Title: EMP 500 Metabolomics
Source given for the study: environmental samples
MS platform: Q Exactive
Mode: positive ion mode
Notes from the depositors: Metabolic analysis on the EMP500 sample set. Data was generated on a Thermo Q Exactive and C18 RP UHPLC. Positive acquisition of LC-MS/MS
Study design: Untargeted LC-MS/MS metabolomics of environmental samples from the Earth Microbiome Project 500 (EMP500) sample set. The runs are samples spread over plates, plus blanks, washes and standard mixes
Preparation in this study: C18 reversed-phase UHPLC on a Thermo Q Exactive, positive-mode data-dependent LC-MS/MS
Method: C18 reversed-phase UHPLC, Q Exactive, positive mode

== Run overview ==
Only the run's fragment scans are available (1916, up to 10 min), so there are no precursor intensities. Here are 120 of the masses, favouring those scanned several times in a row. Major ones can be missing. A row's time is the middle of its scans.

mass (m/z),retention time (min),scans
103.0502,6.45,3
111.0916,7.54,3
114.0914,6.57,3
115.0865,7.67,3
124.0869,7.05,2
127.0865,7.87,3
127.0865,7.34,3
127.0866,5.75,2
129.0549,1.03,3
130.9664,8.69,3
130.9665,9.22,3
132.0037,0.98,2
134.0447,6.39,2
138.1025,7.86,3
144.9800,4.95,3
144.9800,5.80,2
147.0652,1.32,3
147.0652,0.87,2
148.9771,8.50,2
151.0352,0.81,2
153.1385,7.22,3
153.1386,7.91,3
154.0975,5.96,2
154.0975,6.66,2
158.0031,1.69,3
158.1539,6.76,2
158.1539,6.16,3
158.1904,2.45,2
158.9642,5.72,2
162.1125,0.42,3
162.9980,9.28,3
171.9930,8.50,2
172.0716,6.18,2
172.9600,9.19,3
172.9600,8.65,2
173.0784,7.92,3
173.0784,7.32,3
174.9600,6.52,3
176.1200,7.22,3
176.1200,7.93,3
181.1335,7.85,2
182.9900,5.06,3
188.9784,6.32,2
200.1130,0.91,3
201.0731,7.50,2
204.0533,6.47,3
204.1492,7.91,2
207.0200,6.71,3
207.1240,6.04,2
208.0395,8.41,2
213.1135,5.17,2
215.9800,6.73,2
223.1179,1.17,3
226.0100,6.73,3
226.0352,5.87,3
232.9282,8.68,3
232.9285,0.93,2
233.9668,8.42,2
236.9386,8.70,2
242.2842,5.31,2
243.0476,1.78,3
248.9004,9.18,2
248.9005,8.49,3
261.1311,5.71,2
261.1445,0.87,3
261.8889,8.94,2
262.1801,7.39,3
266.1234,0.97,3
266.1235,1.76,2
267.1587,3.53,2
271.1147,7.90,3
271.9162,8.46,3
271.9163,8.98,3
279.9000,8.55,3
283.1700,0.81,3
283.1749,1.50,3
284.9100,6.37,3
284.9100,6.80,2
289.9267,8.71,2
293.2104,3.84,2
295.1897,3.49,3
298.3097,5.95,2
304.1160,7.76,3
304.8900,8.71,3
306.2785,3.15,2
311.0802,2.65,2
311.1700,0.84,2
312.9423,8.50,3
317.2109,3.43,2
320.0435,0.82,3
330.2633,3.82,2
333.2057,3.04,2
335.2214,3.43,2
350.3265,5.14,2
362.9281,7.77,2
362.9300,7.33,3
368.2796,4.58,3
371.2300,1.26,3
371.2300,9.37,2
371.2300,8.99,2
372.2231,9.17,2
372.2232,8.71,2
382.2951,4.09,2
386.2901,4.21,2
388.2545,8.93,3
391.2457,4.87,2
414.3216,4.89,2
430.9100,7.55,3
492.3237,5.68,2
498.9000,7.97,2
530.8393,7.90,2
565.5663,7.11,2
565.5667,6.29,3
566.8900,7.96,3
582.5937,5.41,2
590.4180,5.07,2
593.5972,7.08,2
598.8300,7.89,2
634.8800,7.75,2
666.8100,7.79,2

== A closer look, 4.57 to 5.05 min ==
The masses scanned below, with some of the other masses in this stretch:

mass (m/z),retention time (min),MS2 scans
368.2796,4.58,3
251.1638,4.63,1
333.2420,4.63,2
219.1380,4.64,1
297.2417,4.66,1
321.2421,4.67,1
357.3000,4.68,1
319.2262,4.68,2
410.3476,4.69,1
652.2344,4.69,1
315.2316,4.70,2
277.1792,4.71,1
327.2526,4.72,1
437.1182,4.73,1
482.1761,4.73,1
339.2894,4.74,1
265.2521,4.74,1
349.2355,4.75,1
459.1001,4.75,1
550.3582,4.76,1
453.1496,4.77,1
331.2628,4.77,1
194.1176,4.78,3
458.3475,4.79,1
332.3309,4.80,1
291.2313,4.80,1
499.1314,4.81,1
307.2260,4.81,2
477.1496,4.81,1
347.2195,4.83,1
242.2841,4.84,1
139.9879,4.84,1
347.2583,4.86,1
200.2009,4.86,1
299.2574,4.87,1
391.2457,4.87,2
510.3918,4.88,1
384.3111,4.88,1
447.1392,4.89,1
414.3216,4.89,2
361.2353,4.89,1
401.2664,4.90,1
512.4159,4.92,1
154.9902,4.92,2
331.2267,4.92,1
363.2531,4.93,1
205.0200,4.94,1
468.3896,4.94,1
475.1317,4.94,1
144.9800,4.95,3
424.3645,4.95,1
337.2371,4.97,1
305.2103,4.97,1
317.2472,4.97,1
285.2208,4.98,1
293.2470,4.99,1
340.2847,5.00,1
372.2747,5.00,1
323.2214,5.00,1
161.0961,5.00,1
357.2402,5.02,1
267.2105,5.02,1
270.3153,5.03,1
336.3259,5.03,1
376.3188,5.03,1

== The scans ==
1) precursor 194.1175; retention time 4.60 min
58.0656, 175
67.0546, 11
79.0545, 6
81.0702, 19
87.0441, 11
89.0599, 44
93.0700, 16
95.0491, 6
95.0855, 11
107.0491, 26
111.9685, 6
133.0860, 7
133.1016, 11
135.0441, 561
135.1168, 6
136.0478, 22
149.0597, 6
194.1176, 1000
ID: Ion C11H16NO2+, likely [M]+ of C11H16NO2; structure open.
Peak assignments:
  58.0656 C3H8N+
  107.0491 C7H7O+ loss of C4H9NO
  135.0441 C8H7O2+ loss of C3H9N
  194.1176 C11H16NO2+ (precursor)
Chance of each structure for C11H16NO2 [M]+:
  (4-carboxyphenyl)methyl-trimethylazanium, C[N+](C)(C)Cc1ccc(C(=O)O)cc1, p=0.57
  (3-carboxyphenyl)methyl-trimethylazanium, C[N+](C)(C)Cc1cccc(C(=O)O)c1, p=0.06
  other, p=0.37

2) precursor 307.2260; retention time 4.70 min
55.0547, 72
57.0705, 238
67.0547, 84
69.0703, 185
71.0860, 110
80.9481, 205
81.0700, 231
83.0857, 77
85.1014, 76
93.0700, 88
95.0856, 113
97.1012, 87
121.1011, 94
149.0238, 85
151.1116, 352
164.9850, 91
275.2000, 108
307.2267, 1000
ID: Best ion formula, uncertain: C19H31O3+.
Peak assignments:
  55.0547 C4H7+
  57.0705 C4H9+
  67.0547 C5H7+
  69.0703 C5H9+
  71.0860 C5H11+
  81.0700 C6H9+
  83.0857 C6H11+
  85.1014 C6H13+
  93.0700 C7H9+
  95.0856 C7H11+
  97.1012 C7H13+
  121.1011 C9H13+
  151.1116 C10H15O+
  275.2000 C18H27O2+ loss of CH4O
  307.2267 C19H31O3+ (precursor)

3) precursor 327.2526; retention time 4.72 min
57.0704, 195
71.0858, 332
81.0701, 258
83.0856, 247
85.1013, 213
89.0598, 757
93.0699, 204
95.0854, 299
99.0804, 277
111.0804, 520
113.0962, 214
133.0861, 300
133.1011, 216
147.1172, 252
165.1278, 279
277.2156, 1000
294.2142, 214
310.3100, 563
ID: Ion C19H35O4+, likely [M+H]+ of C19H34O4; structure open.
Peak assignments:
  57.0704 C4H9+
  71.0858 C5H11+
  81.0701 C6H9+
  83.0856 C6H11+
  85.1013 C6H13+
  93.0699 C7H9+
  95.0854 C7H11+
  99.0804 C6H11O+
  111.0804 C7H11O+
  113.0962 C7H13O+
  133.1011 C10H13+
  147.1172 C11H15+
  165.1278 C11H17O+
  277.2156 C18H29O2+

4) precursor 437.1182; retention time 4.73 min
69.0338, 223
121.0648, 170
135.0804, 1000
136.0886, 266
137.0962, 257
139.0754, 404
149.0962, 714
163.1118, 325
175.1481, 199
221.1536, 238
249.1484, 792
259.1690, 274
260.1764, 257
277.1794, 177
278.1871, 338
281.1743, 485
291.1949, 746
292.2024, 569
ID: Low-mass fragments fit 163.1118 C11H15O+, 149.0962 C10H13O+, 137.0962 C9H13O+, 121.0648 C8H9O+, 69.0338 C4H5O+. No confident formula. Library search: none.

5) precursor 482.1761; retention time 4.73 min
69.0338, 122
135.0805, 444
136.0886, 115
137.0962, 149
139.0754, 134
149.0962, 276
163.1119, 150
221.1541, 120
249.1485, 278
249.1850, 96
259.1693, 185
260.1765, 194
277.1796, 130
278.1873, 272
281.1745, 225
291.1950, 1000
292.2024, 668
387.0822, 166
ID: Low-mass fragments fit 163.1119 C11H15O+, 149.0962 C10H13O+, 137.0962 C9H13O+, 135.0805 C9H11O+, 69.0338 C4H5O+. Formula candidates: C21H28N3O10+ 0.17. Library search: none.

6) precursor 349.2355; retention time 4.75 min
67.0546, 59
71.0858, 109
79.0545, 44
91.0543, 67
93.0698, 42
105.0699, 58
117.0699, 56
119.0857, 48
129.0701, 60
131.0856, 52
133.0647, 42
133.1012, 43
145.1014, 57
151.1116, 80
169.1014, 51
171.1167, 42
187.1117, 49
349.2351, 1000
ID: Comes out with scan 3, and the two masses fit one molecule, C19H34O4, as [M+H]+ there and [M+Na]+ here. Going by this scan only: Low-mass fragments fit 171.1167 C13H15+, 145.1014 C11H13+, 133.1012 C10H13+, 131.0856 C10H11+, 129.0701 C10H9+, 119.0857 C9H11+, 117.0699 C9H9+, 105.0699 C8H9+, 93.0698 C7H9+, 91.0543 C7H7+, 79.0545 C6H7+, 71.0858 C5H11+, 67.0546 C5H7+. Commonly read as 91.0543 (benzyl or tropylium), though other structures fit. Formula candidates: C19H34NaO4+ 0.09. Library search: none.

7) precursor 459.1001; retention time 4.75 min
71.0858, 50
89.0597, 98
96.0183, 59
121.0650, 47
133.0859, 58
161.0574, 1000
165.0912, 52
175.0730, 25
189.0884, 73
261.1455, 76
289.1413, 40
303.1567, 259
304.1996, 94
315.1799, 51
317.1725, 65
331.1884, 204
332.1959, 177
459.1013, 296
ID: Low-mass fragments fit 89.0597 C4H9O2+, 71.0858 C5H11+. No confident formula. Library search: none.

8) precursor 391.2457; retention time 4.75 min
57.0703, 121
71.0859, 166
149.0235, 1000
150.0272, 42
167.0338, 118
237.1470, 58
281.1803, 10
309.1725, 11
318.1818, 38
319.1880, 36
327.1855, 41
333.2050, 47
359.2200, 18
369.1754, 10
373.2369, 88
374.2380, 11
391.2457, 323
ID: Ion C21H36NaO5+, likely [M+Na]+ of C21H36O5; structure open. This scan alone may not settle the call.
Peak assignments:
  57.0703 C4H9+
  71.0859 C5H11+
  149.0235 C8H5O3+
  167.0338 C8H7O4+
  237.1470 C12H22NaO3+
  373.2369 C21H34NaO4+ loss of H2O
  391.2457 C21H36NaO5+ (precursor)

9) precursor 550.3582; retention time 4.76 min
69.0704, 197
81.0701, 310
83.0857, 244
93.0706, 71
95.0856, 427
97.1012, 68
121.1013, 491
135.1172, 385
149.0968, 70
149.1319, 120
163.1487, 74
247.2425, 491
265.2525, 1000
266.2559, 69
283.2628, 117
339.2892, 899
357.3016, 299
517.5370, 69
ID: Ion C27H52NO10+, likely [M+NH4]+ of C27H48O10; structure open.
Peak assignments:
  69.0704 C5H9+
  81.0701 C6H9+
  83.0857 C6H11+
  93.0706 C7H9+
  95.0856 C7H11+
  97.1012 C7H13+
  121.1013 C9H13+
  135.1172 C10H15+
  149.0968 C10H13O+
  149.1319 C11H17+
  163.1487 C12H19+
  247.2425 C18H31+
  265.2525 C18H33O+
  283.2628 C18H35O2+
  339.2892 C21H39O3+
  357.3016 C21H41O4+
Chance of each structure for C27H48O10 [M+NH4]+:
  CCCCCCCCC=CCCCCCCCC(=O)OCC(O)COC1OC(C(=O)O)C(O)C(O)C1O (in silico), p=0.06
  CCCCCCCCC=CCCCCCCCC(=O)OCC(CO)OC1OC(C(=O)O)C(O)C(O)C1O (in silico), p=0.06
  other, p=0.88

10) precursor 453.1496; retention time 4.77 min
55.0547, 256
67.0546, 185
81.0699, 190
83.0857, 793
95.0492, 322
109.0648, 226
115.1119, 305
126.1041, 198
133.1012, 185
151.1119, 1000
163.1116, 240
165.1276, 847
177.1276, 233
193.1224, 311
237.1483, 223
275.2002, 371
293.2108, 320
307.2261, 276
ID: Low-mass fragments fit 165.1276 C11H17O+, 151.1119 C10H15O+, 133.1012 C10H13+, 115.1119 C7H15O+, 109.0648 C7H9O+, 95.0492 C6H7O+, 83.0857 C6H11+, 81.0699 C6H9+, 67.0546 C5H7+, 55.0547 C4H7+. No confident formula. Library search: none.

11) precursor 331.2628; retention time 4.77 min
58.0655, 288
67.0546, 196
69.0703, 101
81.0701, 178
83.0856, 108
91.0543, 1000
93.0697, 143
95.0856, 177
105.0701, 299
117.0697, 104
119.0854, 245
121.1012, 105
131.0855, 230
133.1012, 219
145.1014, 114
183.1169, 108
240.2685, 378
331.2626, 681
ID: The ion is C22H35O2+.
Peak assignments:
  67.0546 C5H7+
  69.0703 C5H9+
  81.0701 C6H9+
  83.0856 C6H11+
  91.0543 C7H7+
  93.0697 C7H9+
  95.0856 C7H11+
  105.0701 C8H9+
  117.0697 C9H9+
  119.0854 C9H11+
  121.1012 C9H13+
  131.0855 C10H11+
  133.1012 C10H13+
  145.1014 C11H13+
  331.2626 C22H35O2+ (precursor)

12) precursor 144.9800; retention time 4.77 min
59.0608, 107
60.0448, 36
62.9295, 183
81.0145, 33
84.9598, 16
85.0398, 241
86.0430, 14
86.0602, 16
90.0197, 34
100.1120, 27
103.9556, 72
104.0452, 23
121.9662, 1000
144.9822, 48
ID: No confident formula. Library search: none.

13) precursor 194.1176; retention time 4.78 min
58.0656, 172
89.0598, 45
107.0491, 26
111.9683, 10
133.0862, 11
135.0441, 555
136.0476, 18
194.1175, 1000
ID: Ion C11H16NO2+, likely [M]+ of C11H16NO2; structure open.
Peak assignments:
  58.0656 C3H8N+
  107.0491 C7H7O+ loss of C4H9NO
  135.0441 C8H7O2+ loss of C3H9N
  194.1175 C11H16NO2+ (precursor)
Chance of each structure for C11H16NO2 [M]+:
  (4-carboxyphenyl)methyl-trimethylazanium, C[N+](C)(C)Cc1ccc(C(=O)O)cc1, p=0.57
  (3-carboxyphenyl)methyl-trimethylazanium, C[N+](C)(C)Cc1cccc(C(=O)O)c1, p=0.06
  other, p=0.37

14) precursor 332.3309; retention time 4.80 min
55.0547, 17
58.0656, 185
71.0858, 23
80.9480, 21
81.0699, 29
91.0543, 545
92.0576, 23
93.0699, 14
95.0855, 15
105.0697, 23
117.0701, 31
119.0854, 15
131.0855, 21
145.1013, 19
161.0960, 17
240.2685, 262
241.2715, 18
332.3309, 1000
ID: Likely Benzyl-dimethyl-tetradecylammonium, CCCCCCCCCCCCCC[N+](C)(C)Cc1ccccc1 or a close isomer (C23H42N, [M]+).
Peak assignments:
  58.0656 C3H8N+
  71.0858 C5H11+
  81.0699 C6H9+
  91.0543 C7H7+
  105.0697 C8H9+
  117.0701 C9H9+
  240.2685 C16H34N+ loss of C7H8
  332.3309 C23H42N+ (precursor)

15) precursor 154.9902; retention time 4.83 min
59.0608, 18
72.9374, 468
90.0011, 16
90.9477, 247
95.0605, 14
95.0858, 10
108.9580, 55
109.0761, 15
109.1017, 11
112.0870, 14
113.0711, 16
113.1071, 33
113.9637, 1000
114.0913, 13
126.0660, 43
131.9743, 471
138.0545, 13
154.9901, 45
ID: Likely inorganic or metal-containing ion.

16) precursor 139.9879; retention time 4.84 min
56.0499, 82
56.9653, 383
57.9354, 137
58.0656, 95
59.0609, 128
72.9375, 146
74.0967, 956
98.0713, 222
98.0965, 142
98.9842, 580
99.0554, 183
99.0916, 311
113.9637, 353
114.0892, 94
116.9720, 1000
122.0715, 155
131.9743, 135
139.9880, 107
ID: Likely inorganic or metal-containing ion.

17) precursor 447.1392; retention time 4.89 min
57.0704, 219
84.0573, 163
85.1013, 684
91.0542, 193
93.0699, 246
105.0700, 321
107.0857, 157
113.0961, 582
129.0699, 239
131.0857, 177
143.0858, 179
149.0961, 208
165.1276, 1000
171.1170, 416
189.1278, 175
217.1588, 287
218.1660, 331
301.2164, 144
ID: Low-mass fragments fit 171.1170 C13H15+, 165.1276 C11H17O+, 143.0858 C11H11+, 131.0857 C10H11+, 129.0699 C10H9+, 113.0961 C7H13O+, 107.0857 C8H11+, 105.0700 C8H9+, 93.0699 C7H9+, 91.0542 C7H7+, 85.1013 C6H13+, 57.0704 C4H9+. Commonly read as 91.0542 (benzyl or tropylium), though other structures fit. No confident formula. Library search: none.

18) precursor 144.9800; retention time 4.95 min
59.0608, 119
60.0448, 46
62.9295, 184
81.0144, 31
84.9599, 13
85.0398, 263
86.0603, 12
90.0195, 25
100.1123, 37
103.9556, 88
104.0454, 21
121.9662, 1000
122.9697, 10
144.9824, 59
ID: No confident formula. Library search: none.

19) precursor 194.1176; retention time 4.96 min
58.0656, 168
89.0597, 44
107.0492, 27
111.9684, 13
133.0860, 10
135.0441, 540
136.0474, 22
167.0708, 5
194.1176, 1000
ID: Ion C11H16NO2+, likely [M]+ of C11H16NO2; structure open.
Peak assignments:
  58.0656 C3H8N+
  107.0492 C7H7O+ loss of C4H9NO
  135.0441 C8H7O2+ loss of C3H9N
  194.1176 C11H16NO2+ (precursor)
Chance of each structure for C11H16NO2 [M]+:
  (4-carboxyphenyl)methyl-trimethylazanium, C[N+](C)(C)Cc1ccc(C(=O)O)cc1, p=0.57
  (3-carboxyphenyl)methyl-trimethylazanium, C[N+](C)(C)Cc1cccc(C(=O)O)c1, p=0.06
  other, p=0.37

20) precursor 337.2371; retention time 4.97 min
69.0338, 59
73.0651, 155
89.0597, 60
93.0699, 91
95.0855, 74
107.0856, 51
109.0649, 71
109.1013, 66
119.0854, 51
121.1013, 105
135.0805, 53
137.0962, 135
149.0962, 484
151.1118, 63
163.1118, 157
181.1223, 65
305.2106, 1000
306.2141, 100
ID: Ion C20H33O4+, likely [M+H]+ of C20H32O4; structure open.
Peak assignments:
  69.0338 C4H5O+
  73.0651 C4H9O+
  93.0699 C7H9+
  95.0855 C7H11+
  107.0856 C8H11+
  109.0649 C7H9O+
  109.1013 C8H13+
  119.0854 C9H11+
  121.1013 C9H13+
  135.0805 C9H11O+
  137.0962 C9H13O+
  149.0962 C10H13O+
  151.1118 C10H15O+
  163.1118 C11H15O+
  181.1223 C11H17O2+
  305.2106 C19H29O3+ loss of CH4O

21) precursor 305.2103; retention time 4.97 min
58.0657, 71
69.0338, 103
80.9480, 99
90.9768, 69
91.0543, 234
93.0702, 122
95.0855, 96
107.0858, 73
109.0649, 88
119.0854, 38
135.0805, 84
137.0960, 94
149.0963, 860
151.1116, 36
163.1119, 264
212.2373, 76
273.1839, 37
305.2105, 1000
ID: The ion is C19H29O3+.
Peak assignments:
  69.0338 C4H5O+
  91.0543 C7H7+
  93.0702 C7H9+
  95.0855 C7H11+
  107.0858 C8H11+
  109.0649 C7H9O+
  119.0854 C9H11+
  135.0805 C9H11O+
  137.0960 C9H13O+
  149.0963 C10H13O+
  151.1116 C10H15O+
  163.1119 C11H15O+
  273.1839 C18H25O2+ loss of CH4O
  305.2105 C19H29O3+ (precursor)

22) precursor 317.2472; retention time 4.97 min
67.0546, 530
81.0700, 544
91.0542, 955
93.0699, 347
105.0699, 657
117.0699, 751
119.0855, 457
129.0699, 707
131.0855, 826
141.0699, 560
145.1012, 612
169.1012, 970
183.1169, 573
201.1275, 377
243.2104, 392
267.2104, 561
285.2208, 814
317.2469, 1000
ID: The ion is C21H33O2+.
Peak assignments:
  67.0546 C5H7+
  81.0700 C6H9+
  91.0542 C7H7+
  93.0699 C7H9+
  105.0699 C8H9+
  117.0699 C9H9+
  119.0855 C9H11+
  129.0699 C10H9+
  131.0855 C10H11+
  141.0699 C11H9+
  145.1012 C11H13+
  169.1012 C13H13+
  201.1275 C14H17O+
  243.2104 C18H27+ loss of C3H6O2
  267.2104 C20H27+
  285.2208 C20H29O+ loss of CH4O
  317.2469 C21H33O2+ (precursor)

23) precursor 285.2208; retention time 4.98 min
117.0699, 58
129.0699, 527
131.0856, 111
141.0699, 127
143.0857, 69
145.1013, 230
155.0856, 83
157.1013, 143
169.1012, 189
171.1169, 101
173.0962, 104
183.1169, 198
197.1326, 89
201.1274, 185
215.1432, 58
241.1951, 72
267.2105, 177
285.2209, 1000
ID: The ion is C20H29O+.
Peak assignments:
  117.0699 C9H9+
  129.0699 C10H9+
  131.0856 C10H11+
  141.0699 C11H9+
  143.0857 C11H11+
  145.1013 C11H13+
  155.0856 C12H11+
  157.1013 C12H13+
  169.1012 C13H13+
  171.1169 C13H15+
  173.0962 C12H13O+
  183.1169 C14H15+
  197.1326 C15H17+ loss of C5H12O
  201.1274 C14H17O+ loss of C6H12
  215.1432 C15H19O+ loss of C5H10
  241.1951 C18H25+ loss of C2H4O
  267.2105 C20H27+ loss of H2O
  285.2209 C20H29O+ (precursor)

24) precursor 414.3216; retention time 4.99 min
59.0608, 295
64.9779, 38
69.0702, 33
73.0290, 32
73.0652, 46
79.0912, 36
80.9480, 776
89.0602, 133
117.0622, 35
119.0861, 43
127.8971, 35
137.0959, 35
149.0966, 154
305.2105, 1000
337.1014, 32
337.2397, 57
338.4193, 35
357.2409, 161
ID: Best ion formula, uncertain: C23H44NO5+. This scan alone may not settle the call. Some main peaks are unassigned, so the spectrum may be mixed.

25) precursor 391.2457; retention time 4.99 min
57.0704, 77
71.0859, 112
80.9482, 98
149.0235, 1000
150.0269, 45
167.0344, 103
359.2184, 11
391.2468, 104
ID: Ion C23H35O5+, likely [M+H]+ of C23H34O5; structure open. This scan alone may not settle the call.
Peak assignments:
  57.0704 C4H9+
  71.0859 C5H11+
  149.0235 C8H5O3+
  167.0344 C8H7O4+
  391.2468 C23H35O5+ (precursor)

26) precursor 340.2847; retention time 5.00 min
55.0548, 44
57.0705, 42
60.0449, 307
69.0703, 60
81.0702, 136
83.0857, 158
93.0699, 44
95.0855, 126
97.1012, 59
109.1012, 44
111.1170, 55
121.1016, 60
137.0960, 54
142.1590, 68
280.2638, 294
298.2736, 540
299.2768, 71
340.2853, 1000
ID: The ion is C20H38NO3+.
Peak assignments:
  55.0548 C4H7+
  57.0705 C4H9+
  60.0449 C2H6NO+
  69.0703 C5H9+
  81.0702 C6H9+
  83.0857 C6H11+
  93.0699 C7H9+
  95.0855 C7H11+
  97.1012 C7H13+
  109.1012 C8H13+
  111.1170 C8H15+
  121.1016 C9H13+
  137.0960 C9H13O+
  142.1590 C9H20N+
  280.2638 C18H34NO+ loss of C2H4O2
  298.2736 C18H36NO2+ loss of C2H2O
  340.2853 C20H38NO3+ (precursor)

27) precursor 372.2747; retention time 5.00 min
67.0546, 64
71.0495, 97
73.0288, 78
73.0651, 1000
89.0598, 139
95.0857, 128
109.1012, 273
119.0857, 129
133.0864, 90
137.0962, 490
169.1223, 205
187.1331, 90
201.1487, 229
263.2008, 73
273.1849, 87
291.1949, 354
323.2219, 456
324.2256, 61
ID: Ion C20H38NO5+, likely [M+NH4]+ of C20H34O5; structure open.
Peak assignments:
  67.0546 C5H7+
  71.0495 C4H7O+
  73.0288 C3H5O2+
  73.0651 C4H9O+
  95.0857 C7H11+
  109.1012 C8H13+
  119.0857 C9H11+
  137.0962 C9H13O+
  169.1223 C10H17O2+
  187.1331 C10H19O3+
  201.1487 C11H21O3+
  263.2008 C17H27O2+
  273.1849 C18H25O2+
  291.1949 C18H27O3+
  323.2219 C19H31O4+

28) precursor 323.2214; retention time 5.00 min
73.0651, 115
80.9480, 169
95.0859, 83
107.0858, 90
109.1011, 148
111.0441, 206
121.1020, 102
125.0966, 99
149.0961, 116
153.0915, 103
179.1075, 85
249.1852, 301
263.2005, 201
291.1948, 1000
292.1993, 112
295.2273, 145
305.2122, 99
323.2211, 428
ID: The ion is C19H31O4+.
Peak assignments:
  73.0651 C4H9O+
  95.0859 C7H11+
  107.0858 C8H11+
  109.1011 C8H13+
  111.0441 C6H7O2+
  121.1020 C9H13+
  125.0966 C8H13O+
  149.0961 C10H13O+
  153.0915 C9H13O2+
  179.1075 C11H15O2+
  249.1852 C16H25O2+ loss of C3H6O2
  263.2005 C17H27O2+ loss of C2H4O2
  291.1948 C18H27O3+ loss of CH4O
  295.2273 C18H31O3+ loss of CO
  305.2122 C19H29O3+ loss of H2O
  323.2211 C19H31O4+ (precursor)

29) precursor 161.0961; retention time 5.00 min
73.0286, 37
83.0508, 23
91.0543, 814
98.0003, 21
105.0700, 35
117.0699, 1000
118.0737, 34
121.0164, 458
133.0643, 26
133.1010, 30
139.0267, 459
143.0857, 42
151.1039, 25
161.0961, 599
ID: The ion is C11H13O+.
Peak assignments:
  91.0543 C7H7+ loss of C4H6O
  117.0699 C9H9+ loss of C2H4O
  143.0857 C11H11+ loss of H2O
  161.0961 C11H13O+ (precursor)
Chance of each structure:
  5-phenylvaleric acid, O=C(O)CCCCc1ccccc1 as [M+H-H2O]+, p=0.06
  3-Phenylpent-4-enal, C=CC(CC=O)c1ccccc1 as [M+H]+, p=0.06
  5-hydroxy-5-phenylpentanal, O=CCCCC(O)c1ccccc1 as [M+H-H2O]+, p=0.04
  other, p=0.84

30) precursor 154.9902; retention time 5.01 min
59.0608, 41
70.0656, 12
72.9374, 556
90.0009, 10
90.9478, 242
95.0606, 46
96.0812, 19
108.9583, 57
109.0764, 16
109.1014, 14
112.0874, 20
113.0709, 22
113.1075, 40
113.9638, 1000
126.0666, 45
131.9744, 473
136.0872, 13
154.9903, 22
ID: Likely inorganic or metal-containing ion.

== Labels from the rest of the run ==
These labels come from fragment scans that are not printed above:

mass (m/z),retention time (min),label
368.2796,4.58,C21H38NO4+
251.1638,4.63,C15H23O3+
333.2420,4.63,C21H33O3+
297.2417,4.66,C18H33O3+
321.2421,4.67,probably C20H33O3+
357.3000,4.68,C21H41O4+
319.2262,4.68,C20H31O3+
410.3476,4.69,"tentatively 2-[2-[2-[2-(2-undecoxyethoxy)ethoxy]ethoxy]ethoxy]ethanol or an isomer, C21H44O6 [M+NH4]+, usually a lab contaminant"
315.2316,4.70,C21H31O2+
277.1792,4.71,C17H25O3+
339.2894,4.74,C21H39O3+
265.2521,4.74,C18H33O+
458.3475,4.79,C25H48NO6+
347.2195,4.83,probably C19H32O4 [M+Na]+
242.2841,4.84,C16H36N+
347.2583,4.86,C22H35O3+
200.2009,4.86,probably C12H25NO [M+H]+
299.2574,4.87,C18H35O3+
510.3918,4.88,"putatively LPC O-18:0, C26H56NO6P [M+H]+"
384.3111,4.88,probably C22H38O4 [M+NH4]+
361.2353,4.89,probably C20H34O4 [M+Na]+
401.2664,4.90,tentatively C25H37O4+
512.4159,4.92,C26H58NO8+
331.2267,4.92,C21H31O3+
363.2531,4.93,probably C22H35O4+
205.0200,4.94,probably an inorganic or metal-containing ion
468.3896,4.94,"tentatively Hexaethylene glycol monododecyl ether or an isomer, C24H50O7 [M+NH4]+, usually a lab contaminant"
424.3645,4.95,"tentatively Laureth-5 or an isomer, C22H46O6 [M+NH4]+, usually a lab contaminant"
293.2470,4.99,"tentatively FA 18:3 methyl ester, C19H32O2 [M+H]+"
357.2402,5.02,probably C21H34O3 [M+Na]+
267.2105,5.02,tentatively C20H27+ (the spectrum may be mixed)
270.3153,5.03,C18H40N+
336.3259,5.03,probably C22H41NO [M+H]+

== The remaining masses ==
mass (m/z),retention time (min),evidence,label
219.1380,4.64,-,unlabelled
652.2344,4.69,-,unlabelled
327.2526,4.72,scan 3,probably C19H34O4 [M+H]+
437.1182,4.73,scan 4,unlabelled
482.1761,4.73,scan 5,unlabelled
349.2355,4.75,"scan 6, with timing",probably [M+Na]+ of the molecule that gives 327.2526 (C19H34O4)
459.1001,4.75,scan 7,unlabelled
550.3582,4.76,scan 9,probably C27H48O10 [M+NH4]+
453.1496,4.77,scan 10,unlabelled
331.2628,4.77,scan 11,C22H35O2+
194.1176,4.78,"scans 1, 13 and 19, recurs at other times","probably C11H16NO2 [M]+ (perhaps background, or a peak's tail)"
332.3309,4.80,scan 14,"likely Benzyl-dimethyl-tetradecylammonium or an isomer, C23H42N [M]+, usually a lab contaminant"
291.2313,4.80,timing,probably [M+H-2H2O]+ of the molecule that gives 327.2526 (C19H34O4)
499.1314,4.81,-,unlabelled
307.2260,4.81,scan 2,tentatively C19H31O3+
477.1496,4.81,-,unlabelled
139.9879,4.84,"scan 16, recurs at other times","probably an inorganic or metal-containing ion (perhaps background, or a peak's tail)"
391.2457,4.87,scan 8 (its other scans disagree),probably C21H36O5 [M+Na]+
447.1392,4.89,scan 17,unlabelled
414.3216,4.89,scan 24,tentatively C23H44NO5+ (the spectrum may be mixed)
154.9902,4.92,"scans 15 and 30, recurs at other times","probably an inorganic or metal-containing ion (perhaps background, or a peak's tail)"
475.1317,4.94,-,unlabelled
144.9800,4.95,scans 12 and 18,unlabelled
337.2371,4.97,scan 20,probably C20H32O4 [M+H]+
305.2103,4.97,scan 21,C19H29O3+
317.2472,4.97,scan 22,C21H33O2+
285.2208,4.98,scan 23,C20H29O+
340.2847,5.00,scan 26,C20H38NO3+
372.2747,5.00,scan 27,probably C20H34O5 [M+NH4]+
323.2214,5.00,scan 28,C19H31O4+
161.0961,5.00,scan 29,C11H13O+
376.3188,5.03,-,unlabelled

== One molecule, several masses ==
- At 4.72 min, 3 masses probably come from one molecule, C19H34O4: 327.2526 [M+H]+, 349.2355 [M+Na]+ and 291.2313 [M+H-2H2O]+.